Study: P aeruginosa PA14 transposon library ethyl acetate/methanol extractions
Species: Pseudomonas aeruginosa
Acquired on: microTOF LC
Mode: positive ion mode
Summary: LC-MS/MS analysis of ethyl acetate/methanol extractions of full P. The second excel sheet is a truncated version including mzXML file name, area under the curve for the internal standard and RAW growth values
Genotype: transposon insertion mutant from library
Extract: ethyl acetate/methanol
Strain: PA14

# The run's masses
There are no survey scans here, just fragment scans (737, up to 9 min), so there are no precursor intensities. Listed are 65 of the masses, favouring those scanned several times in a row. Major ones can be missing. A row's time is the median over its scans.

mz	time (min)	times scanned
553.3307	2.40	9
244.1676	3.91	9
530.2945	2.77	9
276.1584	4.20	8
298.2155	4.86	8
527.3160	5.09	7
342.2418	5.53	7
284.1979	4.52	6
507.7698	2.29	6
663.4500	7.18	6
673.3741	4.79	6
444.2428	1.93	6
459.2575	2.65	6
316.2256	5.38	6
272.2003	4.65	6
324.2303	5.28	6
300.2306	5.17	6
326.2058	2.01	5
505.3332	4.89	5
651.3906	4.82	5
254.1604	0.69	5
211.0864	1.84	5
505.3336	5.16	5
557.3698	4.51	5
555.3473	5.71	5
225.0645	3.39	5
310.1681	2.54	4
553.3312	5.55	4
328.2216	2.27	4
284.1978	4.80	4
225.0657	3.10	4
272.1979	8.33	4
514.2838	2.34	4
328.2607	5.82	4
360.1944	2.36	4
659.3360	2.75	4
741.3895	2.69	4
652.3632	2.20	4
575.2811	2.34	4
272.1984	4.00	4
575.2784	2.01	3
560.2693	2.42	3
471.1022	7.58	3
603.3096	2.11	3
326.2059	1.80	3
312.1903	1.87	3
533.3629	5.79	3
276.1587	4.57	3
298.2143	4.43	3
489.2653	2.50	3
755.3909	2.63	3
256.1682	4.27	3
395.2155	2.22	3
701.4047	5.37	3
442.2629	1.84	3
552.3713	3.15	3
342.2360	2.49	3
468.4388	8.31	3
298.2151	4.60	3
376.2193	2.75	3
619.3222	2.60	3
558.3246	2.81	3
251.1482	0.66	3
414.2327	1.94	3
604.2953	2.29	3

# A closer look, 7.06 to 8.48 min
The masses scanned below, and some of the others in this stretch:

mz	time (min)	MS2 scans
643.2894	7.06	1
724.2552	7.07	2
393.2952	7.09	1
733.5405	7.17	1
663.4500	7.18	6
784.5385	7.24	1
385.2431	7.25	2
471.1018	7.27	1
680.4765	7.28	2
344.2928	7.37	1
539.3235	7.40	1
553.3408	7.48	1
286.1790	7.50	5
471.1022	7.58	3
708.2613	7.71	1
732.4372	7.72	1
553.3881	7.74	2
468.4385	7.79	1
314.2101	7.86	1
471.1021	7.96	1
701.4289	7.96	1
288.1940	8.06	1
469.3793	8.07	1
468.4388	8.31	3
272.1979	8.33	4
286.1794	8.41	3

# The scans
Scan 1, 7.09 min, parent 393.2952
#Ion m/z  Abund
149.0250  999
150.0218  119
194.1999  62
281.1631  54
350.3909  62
Tentative composition C22H42NaO4+. This scan alone may not settle the call. Much of the strong signal is not assigned to this ion.

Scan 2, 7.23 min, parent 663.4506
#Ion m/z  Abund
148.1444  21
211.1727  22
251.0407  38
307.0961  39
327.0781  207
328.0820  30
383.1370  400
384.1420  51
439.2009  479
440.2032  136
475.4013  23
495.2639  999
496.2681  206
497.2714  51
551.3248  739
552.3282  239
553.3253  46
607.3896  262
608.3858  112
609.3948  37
Likely Tris(2,4-di-tert-butylphenyl)phosphate, CC(C)(C)c1ccc(OP(=O)(Oc2ccc(C(C)(C)C)cc2C(C)(C)C)Oc2ccc(C(C)(C)C)cc2C(C)(C)C)c(C(C)(C)C)c1 (C42H63O4P, [M+H]+). Estimated probability 0.83.
Fragment ions:
383.1370 C22H24O4P+
439.2009 C26H32O4P+
495.2639 C30H40O4P+ (loss of C12H24)
551.3248 C34H48O4P+ (loss of C8H16)
607.3896 C38H56O4P+ (loss of C4H8)
Structure candidates for C42H63O4P [M+H]+, most likely first:
Tris(2,4-di-tert-butylphenyl)phosphate, CC(C)(C)c1ccc(OP(=O)(Oc2ccc(C(C)(C)C)cc2C(C)(C)C)Oc2ccc(C(C)(C)C)cc2C(C)(C)C)c(C(C)(C)C)c1, p=0.83
none of these, p=0.17

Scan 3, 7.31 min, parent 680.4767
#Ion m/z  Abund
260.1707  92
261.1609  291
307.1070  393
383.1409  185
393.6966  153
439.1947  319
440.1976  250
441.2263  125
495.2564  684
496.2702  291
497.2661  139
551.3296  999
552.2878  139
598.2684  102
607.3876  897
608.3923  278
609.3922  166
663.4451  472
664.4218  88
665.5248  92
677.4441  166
Tentative composition C42H67NO4P+. This scan alone may not settle the call. Estimated probability 0.76.
Fragment ions:
307.1070 C16H20O4P+
383.1409 C22H24O4P+
440.1976 C25H31NO4P+
551.3296 C34H48O4P+ (loss of C8H19N)
607.3876 C38H56O4P+ (loss of C4H11N)

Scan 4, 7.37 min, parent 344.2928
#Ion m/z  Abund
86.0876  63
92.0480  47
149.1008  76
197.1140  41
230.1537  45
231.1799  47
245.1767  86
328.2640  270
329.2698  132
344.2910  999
Tentative composition C23H38NO+. This scan alone may not settle the call. Estimated probability 0.69.
Fragment ions:
92.0480 C6H6N+
230.1537 C15H20NO+ (loss of C8H18)
328.2640 C22H34NO+ (loss of CH4)
344.2910 precursor

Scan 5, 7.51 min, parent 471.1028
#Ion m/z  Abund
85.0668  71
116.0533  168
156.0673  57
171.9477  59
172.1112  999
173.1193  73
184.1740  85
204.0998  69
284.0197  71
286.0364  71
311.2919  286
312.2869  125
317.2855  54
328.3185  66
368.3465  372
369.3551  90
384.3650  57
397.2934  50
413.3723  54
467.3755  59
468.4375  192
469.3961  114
Tentative composition C26H16N4NaO4+. Another ion of the same compound would help confirm this. Much of the strong signal is not assigned to this ion.

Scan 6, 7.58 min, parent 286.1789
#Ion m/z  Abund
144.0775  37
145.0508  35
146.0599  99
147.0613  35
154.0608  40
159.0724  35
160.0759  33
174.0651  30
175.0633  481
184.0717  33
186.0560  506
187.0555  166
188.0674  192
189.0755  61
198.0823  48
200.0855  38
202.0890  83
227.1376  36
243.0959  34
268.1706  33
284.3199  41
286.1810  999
Tentative composition C18H24NO2+. This scan alone may not settle the call. Estimated probability 0.71.
Fragment ions:
146.0599 C9H8NO+ (loss of C9H16O)
160.0759 C10H10NO+ (loss of C8H14O)
186.0560 C11H8NO2+ (loss of C7H16)
268.1706 C18H22NO+ (loss of H2O)
286.1810 precursor
Structure candidates for C18H23NO2 [M+H]+, most likely first:
1-hydroxy-2-[(E)-non-2-enyl]quinolin-4-one, CCCCCCC=CCc1cc(=O)c2ccccc2n1O, p=0.07
1-hydroxy-2-(non-1-en-1-yl)quinolin-4-one, CCCCCCCC=Cc1cc(=O)c2ccccc2n1O, p=0.06
none of these, p=0.87

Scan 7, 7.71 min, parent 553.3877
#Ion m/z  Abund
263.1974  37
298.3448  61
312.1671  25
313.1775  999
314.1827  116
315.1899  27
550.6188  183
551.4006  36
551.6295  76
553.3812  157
Tentative composition C30H58NaO5S+. Estimated probability 0.71.
Fragment ions:
313.1775 C15H30NaO3S+
Structure candidates for C30H58O5S [M+Na]+, most likely first:
Didodecyl 3,3'-sulphinylbispropionate, CCCCCCCCCCCCOC(=O)CC[S+]([O-])CCC(=O)OCCCCCCCCCCCC, p=0.37
none of these, p=0.63

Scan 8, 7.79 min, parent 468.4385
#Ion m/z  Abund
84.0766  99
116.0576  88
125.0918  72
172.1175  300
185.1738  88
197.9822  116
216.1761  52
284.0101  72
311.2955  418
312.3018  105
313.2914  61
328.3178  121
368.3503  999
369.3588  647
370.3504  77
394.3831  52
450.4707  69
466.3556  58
[M+H]+ of C29H57NO3; probably CCCCCCCCCCCCCCCCCC(=O)OCCN1C(C)(C)CC(O)CC1(C)C or a near isomer. Estimated probability 0.73. Likely class: Fatty Acyls.
Fragment ions:
216.1761 C15H22N+
311.2955 C20H39O2+ (loss of C9H19NO)
328.3178 C20H42NO2+ (loss of C9H16O)
368.3503 C23H46NO2+ (loss of C6H12O)
370.3504 C26H44N+

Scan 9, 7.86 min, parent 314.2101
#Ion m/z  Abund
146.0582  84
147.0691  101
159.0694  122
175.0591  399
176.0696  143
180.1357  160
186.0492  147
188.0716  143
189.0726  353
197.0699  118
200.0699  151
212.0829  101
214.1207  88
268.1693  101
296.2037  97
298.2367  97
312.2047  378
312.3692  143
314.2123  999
Tentative composition C20H28NO2+.

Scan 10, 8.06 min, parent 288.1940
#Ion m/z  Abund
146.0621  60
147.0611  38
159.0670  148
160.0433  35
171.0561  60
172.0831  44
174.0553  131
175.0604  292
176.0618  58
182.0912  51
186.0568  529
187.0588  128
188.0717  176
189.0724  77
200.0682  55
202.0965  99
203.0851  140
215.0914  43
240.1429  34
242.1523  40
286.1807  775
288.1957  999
Tentative composition C18H26NO2+.

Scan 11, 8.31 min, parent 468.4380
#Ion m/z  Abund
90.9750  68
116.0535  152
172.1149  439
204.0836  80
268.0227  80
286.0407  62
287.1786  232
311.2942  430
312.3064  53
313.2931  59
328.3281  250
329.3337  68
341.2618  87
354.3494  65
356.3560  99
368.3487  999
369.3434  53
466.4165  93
[M+H]+ of C29H57NO3; probably CCCCCCCCCCCCCCCCCC(=O)OCCN1C(C)(C)CC(O)CC1(C)C or a near isomer. This scan alone may not settle the call. Estimated probability 0.71.
Fragment ions:
311.2942 C20H39O2+ (loss of C9H19NO)
356.3560 C22H46NO2+ (loss of C7H12O)
368.3487 C23H46NO2+ (loss of C6H12O)

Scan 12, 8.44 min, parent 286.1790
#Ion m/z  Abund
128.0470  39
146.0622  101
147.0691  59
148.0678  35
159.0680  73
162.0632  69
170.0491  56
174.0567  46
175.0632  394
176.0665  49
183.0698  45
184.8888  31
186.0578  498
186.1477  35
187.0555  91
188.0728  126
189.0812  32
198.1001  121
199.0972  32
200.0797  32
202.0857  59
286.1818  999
C18H24NO2+; most likely C18H23NO2 as [M+H]+. No structure assigned.

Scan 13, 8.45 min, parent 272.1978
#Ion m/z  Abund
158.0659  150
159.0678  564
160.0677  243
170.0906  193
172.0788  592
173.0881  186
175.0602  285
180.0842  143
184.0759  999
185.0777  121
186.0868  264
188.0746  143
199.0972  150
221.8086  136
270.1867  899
Probably not a sample metabolite as such: magnesium adduct ion, MgC13H27N3Na+. This scan alone may not settle the call. Estimated probability 0.52.

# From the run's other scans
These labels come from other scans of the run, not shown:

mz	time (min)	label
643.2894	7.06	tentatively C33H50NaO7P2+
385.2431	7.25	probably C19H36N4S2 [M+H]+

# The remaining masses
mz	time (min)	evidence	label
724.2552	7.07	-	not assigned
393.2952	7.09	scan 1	tentatively C22H42NaO4+ (the spectrum may be mixed)
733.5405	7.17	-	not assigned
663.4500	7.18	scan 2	likely Tris(2,4-di-tert-butylphenyl)phosphate, C42H63O4P [M+H]+, usually a lab contaminant
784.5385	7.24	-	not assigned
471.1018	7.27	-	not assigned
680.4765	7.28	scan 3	tentatively C42H67NO4P+
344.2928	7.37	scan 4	tentatively C23H38NO+
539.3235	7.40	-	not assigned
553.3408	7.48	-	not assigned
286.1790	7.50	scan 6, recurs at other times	tentatively C18H24NO2+ (perhaps background, or a peak's tail)
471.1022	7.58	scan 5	tentatively C26H16N4NaO4+ (the spectrum may be mixed)
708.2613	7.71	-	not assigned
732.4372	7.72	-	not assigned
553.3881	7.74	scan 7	tentatively C30H58NaO5S+
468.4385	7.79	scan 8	likely CCCCCCCCCCCCCCCCCC(=O)OCCN1C(C)(C)CC(O)CC1(C)C or an isomer, C29H57NO3 [M+H]+, usually a lab contaminant
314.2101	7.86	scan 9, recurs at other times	tentatively C20H28NO2+ (perhaps background, or a peak's tail)
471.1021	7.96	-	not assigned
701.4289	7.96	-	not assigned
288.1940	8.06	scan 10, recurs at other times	tentatively C18H26NO2+ (perhaps background, or a peak's tail)
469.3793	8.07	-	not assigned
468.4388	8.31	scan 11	likely CCCCCCCCCCCCCCCCCC(=O)OCCN1C(C)(C)CC(O)CC1(C)C or an isomer, C29H57NO3 [M+H]+, usually a lab contaminant
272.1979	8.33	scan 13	probably a magnesium adduct ion
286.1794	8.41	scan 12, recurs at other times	probably C18H23NO2 [M+H]+ (perhaps background, or a peak's tail)